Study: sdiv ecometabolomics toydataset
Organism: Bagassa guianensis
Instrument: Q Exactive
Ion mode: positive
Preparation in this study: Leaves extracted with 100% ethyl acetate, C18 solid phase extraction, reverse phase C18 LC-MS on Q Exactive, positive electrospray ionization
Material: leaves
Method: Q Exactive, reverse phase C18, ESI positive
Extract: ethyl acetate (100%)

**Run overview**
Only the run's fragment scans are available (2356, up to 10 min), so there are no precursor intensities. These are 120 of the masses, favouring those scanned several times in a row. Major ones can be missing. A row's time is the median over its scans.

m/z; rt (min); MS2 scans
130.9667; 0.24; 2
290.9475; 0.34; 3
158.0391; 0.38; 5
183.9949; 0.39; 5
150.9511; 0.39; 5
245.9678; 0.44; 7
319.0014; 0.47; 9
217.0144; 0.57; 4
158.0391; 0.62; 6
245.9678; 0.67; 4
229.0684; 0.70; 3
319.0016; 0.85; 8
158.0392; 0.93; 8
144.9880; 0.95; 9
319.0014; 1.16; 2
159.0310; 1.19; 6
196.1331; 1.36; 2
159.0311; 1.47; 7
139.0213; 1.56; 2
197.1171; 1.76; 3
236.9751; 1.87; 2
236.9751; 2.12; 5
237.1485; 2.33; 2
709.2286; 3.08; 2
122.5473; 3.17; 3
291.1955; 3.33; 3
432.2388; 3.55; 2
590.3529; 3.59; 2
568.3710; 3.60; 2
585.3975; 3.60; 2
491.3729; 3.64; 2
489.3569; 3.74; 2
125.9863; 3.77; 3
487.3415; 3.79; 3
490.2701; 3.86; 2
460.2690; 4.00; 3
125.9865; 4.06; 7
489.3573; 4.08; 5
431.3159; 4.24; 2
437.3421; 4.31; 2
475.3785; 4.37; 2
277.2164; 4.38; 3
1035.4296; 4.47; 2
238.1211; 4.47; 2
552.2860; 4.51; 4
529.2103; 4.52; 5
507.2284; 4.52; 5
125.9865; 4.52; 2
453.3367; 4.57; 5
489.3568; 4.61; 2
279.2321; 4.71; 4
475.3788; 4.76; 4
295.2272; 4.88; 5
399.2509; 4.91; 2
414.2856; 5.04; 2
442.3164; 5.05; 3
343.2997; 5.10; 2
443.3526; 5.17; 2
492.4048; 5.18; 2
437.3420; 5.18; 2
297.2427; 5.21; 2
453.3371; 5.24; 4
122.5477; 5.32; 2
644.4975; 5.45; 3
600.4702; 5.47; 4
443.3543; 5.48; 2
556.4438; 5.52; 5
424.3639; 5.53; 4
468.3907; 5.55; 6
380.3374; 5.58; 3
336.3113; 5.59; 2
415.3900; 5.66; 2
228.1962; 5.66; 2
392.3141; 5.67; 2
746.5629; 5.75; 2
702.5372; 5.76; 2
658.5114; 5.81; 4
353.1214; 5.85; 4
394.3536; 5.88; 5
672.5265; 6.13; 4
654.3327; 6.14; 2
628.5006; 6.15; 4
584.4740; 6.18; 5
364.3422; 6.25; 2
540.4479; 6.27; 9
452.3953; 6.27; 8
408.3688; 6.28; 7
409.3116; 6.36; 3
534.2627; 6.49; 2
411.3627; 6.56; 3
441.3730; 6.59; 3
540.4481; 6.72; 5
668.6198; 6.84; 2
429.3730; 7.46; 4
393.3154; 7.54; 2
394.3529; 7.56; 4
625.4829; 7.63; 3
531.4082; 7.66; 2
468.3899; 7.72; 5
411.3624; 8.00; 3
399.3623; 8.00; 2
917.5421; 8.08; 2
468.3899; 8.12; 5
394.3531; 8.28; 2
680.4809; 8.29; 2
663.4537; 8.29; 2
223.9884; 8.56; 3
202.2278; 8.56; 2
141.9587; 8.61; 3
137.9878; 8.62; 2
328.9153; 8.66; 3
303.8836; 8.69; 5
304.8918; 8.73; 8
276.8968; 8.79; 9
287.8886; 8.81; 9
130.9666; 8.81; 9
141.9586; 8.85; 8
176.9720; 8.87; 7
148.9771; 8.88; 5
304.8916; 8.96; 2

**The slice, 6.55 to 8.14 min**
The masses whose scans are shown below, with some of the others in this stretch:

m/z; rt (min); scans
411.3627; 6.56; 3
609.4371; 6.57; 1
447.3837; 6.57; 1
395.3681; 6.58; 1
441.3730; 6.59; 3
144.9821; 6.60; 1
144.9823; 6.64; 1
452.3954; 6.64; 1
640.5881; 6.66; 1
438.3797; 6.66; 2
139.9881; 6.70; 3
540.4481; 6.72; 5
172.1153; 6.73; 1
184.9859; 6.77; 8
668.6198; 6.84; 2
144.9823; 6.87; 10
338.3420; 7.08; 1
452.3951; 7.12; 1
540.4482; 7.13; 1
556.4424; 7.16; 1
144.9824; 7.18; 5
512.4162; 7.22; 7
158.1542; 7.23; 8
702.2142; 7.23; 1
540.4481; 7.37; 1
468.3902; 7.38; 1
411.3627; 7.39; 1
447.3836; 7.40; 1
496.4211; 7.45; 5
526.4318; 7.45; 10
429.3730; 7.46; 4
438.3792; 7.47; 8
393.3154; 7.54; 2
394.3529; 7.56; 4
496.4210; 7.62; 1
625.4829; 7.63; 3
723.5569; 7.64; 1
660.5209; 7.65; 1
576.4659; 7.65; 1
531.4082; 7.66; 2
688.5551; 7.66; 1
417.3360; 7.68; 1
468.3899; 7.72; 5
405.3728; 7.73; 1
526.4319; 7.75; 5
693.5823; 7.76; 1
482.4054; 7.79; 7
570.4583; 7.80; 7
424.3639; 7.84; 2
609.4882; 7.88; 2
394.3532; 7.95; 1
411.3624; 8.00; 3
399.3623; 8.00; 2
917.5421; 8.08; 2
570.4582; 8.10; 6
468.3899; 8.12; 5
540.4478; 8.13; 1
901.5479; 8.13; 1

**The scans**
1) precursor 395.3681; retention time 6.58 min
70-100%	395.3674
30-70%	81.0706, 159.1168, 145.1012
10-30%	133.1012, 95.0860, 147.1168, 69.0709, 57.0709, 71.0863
C29H47+; most likely C29H50O2 as [M+H-2H2O]+. No structure assigned. Likely class: Steroids and steroid derivatives.
Peak assignments:
57.0709: C4H9+
69.0709: C5H9+
71.0863: C5H11+
81.0706: C6H9+
95.0860: C7H11+
133.1012: C10H13+
145.1012: C11H13+
147.1168: C11H15+
159.1168: C12H15+
395.3674: precursor

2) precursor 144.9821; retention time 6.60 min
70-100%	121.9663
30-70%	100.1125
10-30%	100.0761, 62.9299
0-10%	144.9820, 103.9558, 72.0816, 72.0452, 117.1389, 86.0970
Likely inorganic or metal-containing ion. This scan alone may not settle the call.

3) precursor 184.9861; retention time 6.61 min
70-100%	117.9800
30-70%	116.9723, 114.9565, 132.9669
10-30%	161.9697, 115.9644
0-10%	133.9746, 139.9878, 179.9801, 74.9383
Likely inorganic or metal-containing ion.

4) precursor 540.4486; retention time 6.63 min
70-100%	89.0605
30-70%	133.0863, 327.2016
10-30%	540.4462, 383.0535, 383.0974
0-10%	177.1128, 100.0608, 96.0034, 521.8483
[M+NH4]+ of C28H58O8; a weak lead is CCCCCCCCCCCCCCOCCOCCOCCOCCOCCOCCOCCO or something close to it. Likely class: Organooxygen compounds.
Peak assignments:
327.2016: C14H31O8+
540.4462: precursor

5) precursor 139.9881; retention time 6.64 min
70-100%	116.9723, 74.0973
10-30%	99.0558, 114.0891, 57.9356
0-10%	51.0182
Unknown.

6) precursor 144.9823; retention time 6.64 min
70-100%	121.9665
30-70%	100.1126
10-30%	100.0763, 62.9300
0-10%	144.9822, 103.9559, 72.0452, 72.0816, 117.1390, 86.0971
Likely inorganic or metal-containing ion. This scan alone may not settle the call.

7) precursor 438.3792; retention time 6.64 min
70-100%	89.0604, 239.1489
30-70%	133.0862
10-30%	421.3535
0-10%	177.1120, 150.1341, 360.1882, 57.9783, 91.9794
C23H52NO6+; most likely C23H48O6 as [M+NH4]+. No structure assigned. Likely class: Organooxygen compounds.
Candidates for C23H48O6 [M+NH4]+, with the chance of each:
2-[2-[2-[2-(2-tridecoxyethoxy)ethoxy]ethoxy]ethoxy]ethanol, CCCCCCCCCCCCCOCCOCCOCCOCCOCCO, p=0.13
CCCCCCCCCCCC(C)OCCOCCOCCOCCOCCO (in silico), p=0.08
CCCCCCCC(CCCCC)OCCOCCOCCOCCOCCO, p=0.03
not listed, p=0.76
Peak assignments:
239.1489: C10H23O6+
421.3535: C23H49O6+

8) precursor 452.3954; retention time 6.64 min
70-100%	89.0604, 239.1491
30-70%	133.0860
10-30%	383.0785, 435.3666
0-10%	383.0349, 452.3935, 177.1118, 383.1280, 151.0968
[M+NH4]+ of C24H50O6; probably CCCCCCCCCCCCCCOCCOCCOCCOCCOCCO or a near isomer. Likely class: Organooxygen compounds.
Peak assignments:
239.1491: C10H23O6+
452.3935: precursor

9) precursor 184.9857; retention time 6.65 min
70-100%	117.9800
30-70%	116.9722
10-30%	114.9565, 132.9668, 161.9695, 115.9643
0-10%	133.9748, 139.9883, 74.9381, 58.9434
Likely inorganic or metal-containing ion.

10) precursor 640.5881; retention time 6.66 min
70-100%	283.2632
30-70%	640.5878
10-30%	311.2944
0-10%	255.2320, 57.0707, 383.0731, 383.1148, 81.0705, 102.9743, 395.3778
Ion formula probably C39H78NO5+.
Peak assignments:
57.0707: C4H9+
255.2320: C16H31O2+
283.2632: C18H35O2+
311.2944: C20H39O2+
640.5878: precursor

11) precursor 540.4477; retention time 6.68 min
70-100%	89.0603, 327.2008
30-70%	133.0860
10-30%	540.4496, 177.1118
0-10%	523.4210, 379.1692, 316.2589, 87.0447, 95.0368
[M+NH4]+ of C28H58O8; a weak lead is CCCCCCCCCCCCCCOCCOCCOCCOCCOCCOCCOCCO or something close to it. Likely class: Organooxygen compounds.
Peak assignments:
523.4210: C28H59O8+
540.4496: precursor

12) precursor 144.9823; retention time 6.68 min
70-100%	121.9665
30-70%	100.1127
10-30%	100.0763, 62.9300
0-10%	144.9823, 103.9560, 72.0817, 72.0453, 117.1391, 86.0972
Likely inorganic or metal-containing ion. This scan alone may not settle the call.

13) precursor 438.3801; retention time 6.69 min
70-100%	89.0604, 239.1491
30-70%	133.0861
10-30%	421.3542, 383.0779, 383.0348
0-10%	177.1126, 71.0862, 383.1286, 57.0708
C23H52NO6+; most likely C23H48O6 as [M+NH4]+. No structure assigned. Likely class: Organooxygen compounds.
Candidates for C23H48O6 [M+NH4]+, with the chance of each:
2-[2-[2-[2-(2-tridecoxyethoxy)ethoxy]ethoxy]ethoxy]ethanol, CCCCCCCCCCCCCOCCOCCOCCOCCOCCO, p=0.20
CCCCCCCCCCCC(C)OCCOCCOCCOCCOCCO (in silico), p=0.11
not listed, p=0.69
Peak assignments:
239.1491: C10H23O6+
421.3542: C23H49O6+

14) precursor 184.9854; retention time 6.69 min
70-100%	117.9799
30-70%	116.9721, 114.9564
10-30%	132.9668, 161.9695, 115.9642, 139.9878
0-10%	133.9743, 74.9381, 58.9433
Likely inorganic or metal-containing ion.

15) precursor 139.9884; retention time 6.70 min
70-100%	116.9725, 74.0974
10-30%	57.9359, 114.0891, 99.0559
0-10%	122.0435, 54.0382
No annotation.

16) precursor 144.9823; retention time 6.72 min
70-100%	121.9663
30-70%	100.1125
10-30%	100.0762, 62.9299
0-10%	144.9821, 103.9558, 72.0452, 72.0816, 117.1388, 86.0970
Likely inorganic or metal-containing ion. This scan alone may not settle the call.

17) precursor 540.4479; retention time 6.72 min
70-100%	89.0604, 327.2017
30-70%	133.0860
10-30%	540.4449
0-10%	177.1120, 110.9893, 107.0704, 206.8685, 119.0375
[M+NH4]+ of C28H58O8; a weak lead is CCCCCCCCCCCCCCOCCOCCOCCOCCOCCOCCOCCO or something close to it. Likely class: Organooxygen compounds.
Peak assignments:
107.0704: C4H11O3+
327.2017: C14H31O8+
540.4449: precursor

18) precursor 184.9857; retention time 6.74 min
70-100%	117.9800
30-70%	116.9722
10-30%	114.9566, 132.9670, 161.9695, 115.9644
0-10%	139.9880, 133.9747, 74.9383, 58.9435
Likely inorganic or metal-containing ion.

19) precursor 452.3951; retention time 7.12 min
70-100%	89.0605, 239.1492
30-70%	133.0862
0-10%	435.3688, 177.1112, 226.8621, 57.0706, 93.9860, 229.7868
[M+NH4]+ of C24H50O6; probably CCCCCCCCCCCCCCOCCOCCOCCOCCOCCO or a near isomer. Likely class: Organooxygen compounds.
Peak assignments:
239.1492: C10H23O6+
435.3688: C24H51O6+

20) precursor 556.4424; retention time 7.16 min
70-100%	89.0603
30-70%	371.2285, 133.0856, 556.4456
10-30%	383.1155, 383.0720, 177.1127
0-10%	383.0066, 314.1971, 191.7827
Ion formula probably C28H62NO9+. The call may need more than this one scan.
Candidates for C28H58O9 [M+NH4]+, with the chance of each:
Octaethylene glycol monododecyl ether, CCCCCCCCCCCCOCCOCCOCCOCCOCCOCCOCCOCCO, p=0.52
not listed, p=0.48
Peak assignments:
89.0603: C4H9O2+
133.0856: C6H13O3+
177.1127: C8H17O4+
371.2285: C16H35O9+
556.4456: precursor

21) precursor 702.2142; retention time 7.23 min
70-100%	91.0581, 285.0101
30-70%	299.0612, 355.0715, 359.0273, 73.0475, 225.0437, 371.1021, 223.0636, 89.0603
Likely siloxane background ion.

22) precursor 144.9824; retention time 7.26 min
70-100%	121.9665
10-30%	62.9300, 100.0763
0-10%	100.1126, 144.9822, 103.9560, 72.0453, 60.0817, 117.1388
Likely inorganic or metal-containing ion. This scan alone may not settle the call.

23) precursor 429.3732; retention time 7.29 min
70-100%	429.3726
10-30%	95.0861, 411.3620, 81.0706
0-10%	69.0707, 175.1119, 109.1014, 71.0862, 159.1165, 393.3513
[M+H]+ of C29H48O2; a weak lead is CCC(CCC(C)C1CCC2C3C(=O)C=C4CC(O)CCC4(C)C3CCC12C)C(C)C or something close to it. Likely class: Steroids and steroid derivatives.
Candidates for C29H48O2 [M+H]+, with the chance of each:
CCC(CCC(C)C1CCC2C3C(=O)C=C4CC(O)CCC4(C)C3CCC12C)C(C)C, p=0.46
Stigmastane-3,6-dione, CCC(CCC(C)C1CCC2C3CC(=O)C4CC(=O)CCC4(C)C3CCC12C)C(C)C, p=0.08
CCC(CCC(C)C1CCC2C3C(C=O)=C4CC(O)CCC4(C)C3CCC12C)C(C)C, p=0.04
CCC(CCC(C)C1CCC2C3C(=O)C(=O)C4CCCCC4(C)C3CCC12C)C(C)C, p=0.03
not listed, p=0.39
Peak assignments:
69.0707: C5H9+
71.0862: C5H11+
81.0706: C6H9+
95.0861: C7H11+
109.1014: C8H13+
159.1165: C12H15+
175.1119: C12H15O+
411.3620: C29H47O+
429.3726: precursor

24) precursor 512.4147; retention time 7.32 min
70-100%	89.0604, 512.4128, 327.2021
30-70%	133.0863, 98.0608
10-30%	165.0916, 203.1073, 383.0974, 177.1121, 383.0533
Unknown.

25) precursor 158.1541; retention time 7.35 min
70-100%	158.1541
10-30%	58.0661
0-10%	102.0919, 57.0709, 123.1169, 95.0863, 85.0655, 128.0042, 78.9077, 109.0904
Likely 2,2,6,6-Tetramethyl-4-piperidinol, CC1(C)CC(O)CC(C)(C)N1 (C9H19NO, [M+H]+).
Candidates for C9H19NO [M+H]+, with the chance of each:
2,2,6,6-Tetramethyl-4-piperidinol, CC1(C)CC(O)CC(C)(C)N1, p=0.76
not listed, p=0.24
Peak assignments:
57.0709: C4H9+
58.0661: C3H8N+
85.0655: C5H9O+
95.0863: C7H11+
102.0919: C5H12NO+
123.1169: C9H15+
158.1541: precursor

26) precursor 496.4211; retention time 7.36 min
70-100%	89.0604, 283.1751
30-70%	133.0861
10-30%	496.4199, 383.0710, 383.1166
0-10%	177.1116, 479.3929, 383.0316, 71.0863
C26H58NO7+; most likely C26H54O7 as [M+NH4]+. No structure assigned. Likely class: Organooxygen compounds.
Peak assignments:
71.0863: C5H11+
283.1751: C12H27O7+
496.4199: precursor

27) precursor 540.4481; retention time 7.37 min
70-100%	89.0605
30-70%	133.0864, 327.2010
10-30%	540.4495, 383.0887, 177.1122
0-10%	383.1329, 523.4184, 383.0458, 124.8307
[M+NH4]+ of C28H58O8; a weak lead is CCCCCCCCCCCCCCOCCOCCOCCOCCOCCOCCOCCO or something close to it. Likely class: Organooxygen compounds.

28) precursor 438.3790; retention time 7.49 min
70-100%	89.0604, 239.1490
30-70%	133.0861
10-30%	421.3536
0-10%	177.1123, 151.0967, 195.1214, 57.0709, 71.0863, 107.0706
C23H52NO6+; most likely C23H48O6 as [M+NH4]+. No structure assigned. Likely class: Organooxygen compounds.
Candidates for C23H48O6 [M+NH4]+, with the chance of each:
2-[2-[2-[2-(2-tridecoxyethoxy)ethoxy]ethoxy]ethoxy]ethanol, CCCCCCCCCCCCCOCCOCCOCCOCCOCCO, p=0.20
CCCCCCCCCCCC(C)OCCOCCOCCOCCOCCO (in silico), p=0.11
not listed, p=0.69
Peak assignments:
151.0967: C6H15O4+
239.1490: C10H23O6+
421.3536: C23H49O6+

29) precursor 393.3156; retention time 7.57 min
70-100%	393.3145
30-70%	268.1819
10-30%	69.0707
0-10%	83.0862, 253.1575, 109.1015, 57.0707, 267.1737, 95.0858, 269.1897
The ion is C28H41O+.

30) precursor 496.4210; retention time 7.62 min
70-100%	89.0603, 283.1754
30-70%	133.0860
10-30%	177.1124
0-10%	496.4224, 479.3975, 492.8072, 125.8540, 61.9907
C26H58NO7+; most likely C26H54O7 as [M+NH4]+. No structure assigned. Likely class: Organooxygen compounds.
Peak assignments:
283.1754: C12H27O7+
479.3975: C26H55O7+
496.4224: precursor

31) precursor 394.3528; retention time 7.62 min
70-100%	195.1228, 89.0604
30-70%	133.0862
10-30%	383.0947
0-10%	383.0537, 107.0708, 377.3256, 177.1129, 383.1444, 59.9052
C21H48NO5+; most likely C21H44O5 as [M+NH4]+. No structure assigned. Likely class: Organooxygen compounds.
Candidates for C21H44O5 [M+NH4]+, with the chance of each:
2-[2-[2-(2-tridecoxyethoxy)ethoxy]ethoxy]ethanol, CCCCCCCCCCCCCOCCOCCOCCOCCO, p=0.13
2-[2-[2-(2-tridecan-7-yloxyethoxy)ethoxy]ethoxy]ethanol, CCCCCCC(CCCCCC)OCCOCCOCCOCCO, p=0.06
CCCCCCCCCCCC(C)OCCOCCOCCOCCO (in silico), p=0.04
not listed, p=0.77
Peak assignments:
107.0708: C4H11O3+
195.1228: C8H19O5+

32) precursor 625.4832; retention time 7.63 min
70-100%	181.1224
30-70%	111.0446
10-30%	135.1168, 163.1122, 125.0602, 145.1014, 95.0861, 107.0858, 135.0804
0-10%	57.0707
The ion is C40H65O5+. Likely class: Prenol lipids.
Peak assignments:
57.0707: C4H9+
95.0861: C7H11+
107.0858: C8H11+
111.0446: C6H7O2+
125.0602: C7H9O2+
135.0804: C9H11O+
135.1168: C10H15+
145.1014: C11H13+
163.1122: C11H15O+
181.1224: C11H17O2+

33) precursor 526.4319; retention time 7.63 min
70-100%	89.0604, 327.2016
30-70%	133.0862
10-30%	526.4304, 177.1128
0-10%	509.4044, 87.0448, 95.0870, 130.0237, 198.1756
C27H60NO8+; most likely C27H56O8 as [M+NH4]+. No structure assigned. Likely class: Organooxygen compounds.
Candidates for C27H56O8 [M+NH4]+, with the chance of each:
CCCCCCCCCCCCCOCCOCCOCCOCCOCCOCCOCCO, p=0.19
CCCCCCCCCCCC(C)OCCOCCOCCOCCOCCOCCOCCO (in silico), p=0.10
not listed, p=0.71
Peak assignments:
87.0448: C4H7O2+
327.2016: C14H31O8+
526.4304: precursor

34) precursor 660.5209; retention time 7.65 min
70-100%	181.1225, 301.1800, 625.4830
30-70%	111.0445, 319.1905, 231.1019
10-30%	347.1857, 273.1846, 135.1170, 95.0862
Ion formula probably C40H70NO6+.
Candidates for C40H66O6 [M+NH4]+, with the chance of each:
Cc1c(C)c2c(c(C)c1OCC(=O)CC(CCC(=O)C(C)C)C(=O)O)CCC(C)(CCCC(C)CCCC(C)CCCC(C)C)O2, p=0.11
not listed, p=0.89
Peak assignments:
95.0862: C7H11+
111.0445: C6H7O2+
135.1170: C10H15+
181.1225: C11H17O2+
231.1019: C14H15O3+
301.1800: C19H25O3+
319.1905: C19H27O4+
347.1857: C20H27O5+
625.4830: C40H65O5+

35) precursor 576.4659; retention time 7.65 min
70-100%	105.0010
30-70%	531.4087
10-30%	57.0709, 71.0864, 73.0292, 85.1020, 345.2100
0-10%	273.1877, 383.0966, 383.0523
C32H66NO5S+; most likely C32H62O5S as [M+NH4]+. No structure assigned. Likely class: Carboxylic acids and derivatives.
Candidates for C32H62O5S [M+NH4]+, with the chance of each:
CCCCCCCCCCCCCCOC(=O)CCS(=O)CCC(=O)OCCCCCCCCCCCC (in silico), p=0.20
not listed, p=0.80
Peak assignments:
57.0709: C4H9+
71.0864: C5H11+
73.0292: C3H5O2+
85.1020: C6H13+
105.0010: C3H5O2S+
531.4087: C30H59O5S+

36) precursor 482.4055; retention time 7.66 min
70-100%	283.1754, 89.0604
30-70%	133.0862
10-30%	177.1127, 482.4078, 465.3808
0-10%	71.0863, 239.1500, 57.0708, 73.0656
C25H56NO7+; most likely C25H52O7 as [M+NH4]+. No structure assigned. Likely class: Organooxygen compounds.
Candidates for C25H52O7 [M+NH4]+, with the chance of each:
CCCCCCCCCCCCCOCCOCCOCCOCCOCCOCCO, p=0.28
CCCCCCCCCCCC(C)OCCOCCOCCOCCOCCOCCO (in silico), p=0.06
not listed, p=0.66
Peak assignments:
283.1754: C12H27O7+
465.3808: C25H53O7+
482.4078: precursor

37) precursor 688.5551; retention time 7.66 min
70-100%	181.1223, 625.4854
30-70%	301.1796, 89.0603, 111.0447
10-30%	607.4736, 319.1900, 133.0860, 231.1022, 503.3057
Not annotated.

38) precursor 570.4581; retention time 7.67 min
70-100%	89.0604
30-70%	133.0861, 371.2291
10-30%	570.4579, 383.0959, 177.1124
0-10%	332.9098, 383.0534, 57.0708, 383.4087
C29H64NO9+; most likely C29H60O9 as [M+NH4]+. No structure assigned. Likely class: Organooxygen compounds.
Candidates for C29H60O9 [M+NH4]+, with the chance of each:
CCCCCCCCCCCC(C)OCCOCCOCCOCCOCCOCCOCCOCCO, p=0.26
CCCCCCCCCCCCCOCCOCCOCCOCCOCCOCCOCCOCCO, p=0.14
CCCCCCCCCCC(CC)OCCOCCOCCOCCOCCOCCOCCOCCO (in silico), p=0.04
CCCCCCC(CCCCCC)OCCOCCOCCOCCOCCOCCOCCOCCO (in silico), p=0.03
not listed, p=0.53
Peak assignments:
89.0604: C4H9O2+
133.0861: C6H13O3+
177.1124: C8H17O4+
371.2291: C16H35O9+
570.4579: precursor

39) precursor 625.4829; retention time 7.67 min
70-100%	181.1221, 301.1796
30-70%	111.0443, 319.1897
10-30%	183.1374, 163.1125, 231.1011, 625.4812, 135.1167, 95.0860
C40H65O5+; most likely C40H64O5 as [M+H]+. No structure assigned. Likely class: Prenol lipids. This scan alone may not settle the call.
Peak assignments:
95.0860: C7H11+
111.0443: C6H7O2+
135.1167: C10H15+
163.1125: C11H15O+
181.1221: C11H17O2+
625.4812: precursor

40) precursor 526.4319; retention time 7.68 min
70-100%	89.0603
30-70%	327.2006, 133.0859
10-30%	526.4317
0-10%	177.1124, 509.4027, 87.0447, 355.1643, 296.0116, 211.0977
C27H60NO8+; most likely C27H56O8 as [M+NH4]+. No structure assigned. Likely class: Organooxygen compounds.
Candidates for C27H56O8 [M+NH4]+, with the chance of each:
CCCCCCCCCCCCCOCCOCCOCCOCCOCCOCCOCCO, p=0.19
CCCCCCCCCCCC(C)OCCOCCOCCOCCOCCOCCOCCO (in silico), p=0.10
not listed, p=0.71

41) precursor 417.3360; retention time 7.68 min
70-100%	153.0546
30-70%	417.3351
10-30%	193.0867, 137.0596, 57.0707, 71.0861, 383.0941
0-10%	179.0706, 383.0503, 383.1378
Candidate ion formulas, none certain: C27H45O3+ 0.79. Assuming C27H45O3+: assigned product ions: 193.0867 C11H13O3+, 179.0706 C10H11O3+, 153.0546 C8H9O3+, 137.0596 C8H9O2+, 71.0861 C5H11+, 57.0707 C4H9+.

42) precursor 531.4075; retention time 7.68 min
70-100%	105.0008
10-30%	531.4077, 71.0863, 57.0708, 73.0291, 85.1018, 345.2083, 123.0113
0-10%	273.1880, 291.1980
[M+H]+ of C30H58O5S; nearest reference CCCCCCCCCCCCOC(=O)CCSCCC(=O)OCCCCCCC(O)CCCCC, or a close isomer. Chain isomers are possible. Class: Carboxylic acids and derivatives.
Peak assignments:
71.0863: C5H11+
73.0291: C3H5O2+
85.1018: C6H13+
105.0008: C3H5O2S+
123.0113: C3H7O3S+
291.1980: C18H27O3+
531.4077: precursor

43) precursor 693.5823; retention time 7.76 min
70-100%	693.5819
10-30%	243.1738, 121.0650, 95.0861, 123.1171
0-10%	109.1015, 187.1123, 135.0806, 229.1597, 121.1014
Ion formula probably C46H77O4+.
Peak assignments:
95.0861: C7H11+
109.1015: C8H13+
121.0650: C8H9O+
121.1014: C9H13+
123.1171: C9H15+
135.0806: C9H11O+
187.1123: C13H15O+
229.1597: C16H21O+
693.5819: precursor

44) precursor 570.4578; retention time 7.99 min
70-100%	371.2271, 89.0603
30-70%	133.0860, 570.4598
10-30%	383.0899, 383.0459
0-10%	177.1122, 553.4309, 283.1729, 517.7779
C29H64NO9+; most likely C29H60O9 as [M+NH4]+. No structure assigned. Likely class: Organooxygen compounds. This scan alone may not settle the call.
Candidates for C29H60O9 [M+NH4]+, with the chance of each:
CCCCCCCCCCCC(C)OCCOCCOCCOCCOCCOCCOCCOCCO, p=0.23
CCCCCCCCCCCCCOCCOCCOCCOCCOCCOCCOCCOCCO, p=0.13
CCCCCCCCCCC(CC)OCCOCCOCCOCCOCCOCCOCCOCCO (in silico), p=0.03
CCCCCCC(CCCCCC)OCCOCCOCCOCCOCCOCCOCCOCCO (in silico), p=0.03
not listed, p=0.58
Peak assignments:
89.0603: C4H9O2+
133.0860: C6H13O3+
177.1122: C8H17O4+
553.4309: C29H61O9+
570.4598: precursor

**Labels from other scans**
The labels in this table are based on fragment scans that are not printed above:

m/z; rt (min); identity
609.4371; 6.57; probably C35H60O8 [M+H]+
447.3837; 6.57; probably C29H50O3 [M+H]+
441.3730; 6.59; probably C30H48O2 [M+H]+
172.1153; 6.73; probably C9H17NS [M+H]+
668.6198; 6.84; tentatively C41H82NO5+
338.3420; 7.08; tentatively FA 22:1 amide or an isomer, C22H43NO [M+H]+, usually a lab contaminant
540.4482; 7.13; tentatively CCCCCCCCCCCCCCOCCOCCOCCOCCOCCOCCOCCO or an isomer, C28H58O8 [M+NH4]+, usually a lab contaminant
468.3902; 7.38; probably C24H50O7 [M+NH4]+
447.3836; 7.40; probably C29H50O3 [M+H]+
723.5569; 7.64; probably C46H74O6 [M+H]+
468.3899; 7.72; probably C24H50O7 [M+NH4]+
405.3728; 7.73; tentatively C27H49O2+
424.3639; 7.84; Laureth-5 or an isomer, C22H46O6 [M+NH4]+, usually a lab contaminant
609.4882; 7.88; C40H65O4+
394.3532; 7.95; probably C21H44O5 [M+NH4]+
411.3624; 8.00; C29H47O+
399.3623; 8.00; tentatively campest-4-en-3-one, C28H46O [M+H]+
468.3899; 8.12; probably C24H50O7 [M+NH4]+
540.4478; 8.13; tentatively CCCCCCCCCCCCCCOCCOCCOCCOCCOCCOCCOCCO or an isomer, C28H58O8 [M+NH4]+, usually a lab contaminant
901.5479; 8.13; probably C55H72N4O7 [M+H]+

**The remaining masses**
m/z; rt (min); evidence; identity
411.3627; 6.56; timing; probably [M+H-2H2O]+ of the molecule that gives 447.3837 (C29H50O3)
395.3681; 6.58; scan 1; probably C29H50O2 [M+H-2H2O]+
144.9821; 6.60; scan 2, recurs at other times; probably an inorganic or metal-containing ion (perhaps background, or a peak's tail)
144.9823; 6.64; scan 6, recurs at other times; probably an inorganic or metal-containing ion (perhaps background, or a peak's tail)
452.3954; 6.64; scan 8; likely CCCCCCCCCCCCCCOCCOCCOCCOCCOCCO or an isomer, C24H50O6 [M+NH4]+, usually a lab contaminant
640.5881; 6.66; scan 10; tentatively C39H78NO5+
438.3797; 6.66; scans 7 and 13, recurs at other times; probably C23H48O6 [M+NH4]+ (perhaps background, or a peak's tail)
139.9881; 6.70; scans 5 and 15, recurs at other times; unknown (perhaps background, or a peak's tail)
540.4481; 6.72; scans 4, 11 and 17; tentatively CCCCCCCCCCCCCCOCCOCCOCCOCCOCCOCCOCCO or an isomer, C28H58O8 [M+NH4]+, usually a lab contaminant
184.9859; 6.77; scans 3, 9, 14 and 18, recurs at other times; probably an inorganic or metal-containing ion (perhaps background, or a peak's tail)
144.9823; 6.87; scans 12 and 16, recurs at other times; probably an inorganic or metal-containing ion (perhaps background, or a peak's tail)
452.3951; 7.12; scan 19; likely CCCCCCCCCCCCCCOCCOCCOCCOCCOCCO or an isomer, C24H50O6 [M+NH4]+, usually a lab contaminant
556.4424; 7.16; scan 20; tentatively C28H62NO9+
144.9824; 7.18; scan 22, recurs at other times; probably an inorganic or metal-containing ion (perhaps background, or a peak's tail)
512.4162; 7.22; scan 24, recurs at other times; unknown (perhaps background, or a peak's tail)
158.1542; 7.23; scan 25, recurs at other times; likely 2,2,6,6-Tetramethyl-4-piperidinol, C9H19NO [M+H]+, usually a lab contaminant (perhaps background, or a peak's tail)
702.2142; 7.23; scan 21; probably a siloxane background ion
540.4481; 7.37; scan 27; tentatively CCCCCCCCCCCCCCOCCOCCOCCOCCOCCOCCOCCO or an isomer, C28H58O8 [M+NH4]+, usually a lab contaminant
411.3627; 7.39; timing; probably [M+H-2H2O]+ of the molecule that gives 447.3836 (C29H50O3)
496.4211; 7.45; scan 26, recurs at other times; probably C26H54O7 [M+NH4]+ (perhaps background, or a peak's tail)
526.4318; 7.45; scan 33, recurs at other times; probably C27H56O8 [M+NH4]+ (perhaps background, or a peak's tail)
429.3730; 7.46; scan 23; tentatively CCC(CCC(C)C1CCC2C3C(=O)C=C4CC(O)CCC4(C)C3CCC12C)C(C)C or an isomer, C29H48O2 [M+H]+
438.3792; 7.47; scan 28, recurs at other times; probably C23H48O6 [M+NH4]+ (perhaps background, or a peak's tail)
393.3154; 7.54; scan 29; probably C28H41O+
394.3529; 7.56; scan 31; probably C21H44O5 [M+NH4]+
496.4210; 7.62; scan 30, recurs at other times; probably C26H54O7 [M+NH4]+ (perhaps background, or a peak's tail)
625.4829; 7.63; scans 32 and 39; probably C40H64O5 [M+H]+
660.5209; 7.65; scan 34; tentatively C40H70NO6+
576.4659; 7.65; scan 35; probably C32H62O5S [M+NH4]+
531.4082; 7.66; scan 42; tentatively CCCCCCCCCCCCOC(=O)CCSCCC(=O)OCCCCCCC(O)CCCCC or an isomer, C30H58O5S [M+H]+, usually a lab contaminant
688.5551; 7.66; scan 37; unknown
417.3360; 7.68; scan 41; unknown
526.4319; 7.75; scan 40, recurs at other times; probably C27H56O8 [M+NH4]+ (perhaps background, or a peak's tail)
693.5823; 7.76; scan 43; tentatively C46H77O4+
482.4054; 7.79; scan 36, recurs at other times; probably C25H52O7 [M+NH4]+ (perhaps background, or a peak's tail)
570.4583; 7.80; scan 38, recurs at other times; probably C29H60O9 [M+NH4]+ (perhaps background, or a peak's tail)
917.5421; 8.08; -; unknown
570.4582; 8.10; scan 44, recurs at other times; probably C29H60O9 [M+NH4]+ (perhaps background, or a peak's tail)

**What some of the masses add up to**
- At 6.57 min, 2 masses probably come from one molecule, C29H50O3: 447.3837 [M+H]+ and 411.3627 [M+H-2H2O]+.
- At 7.40 min, 2 masses probably come from one molecule, C29H50O3: 447.3836 [M+H]+ and 411.3627 [M+H-2H2O]+.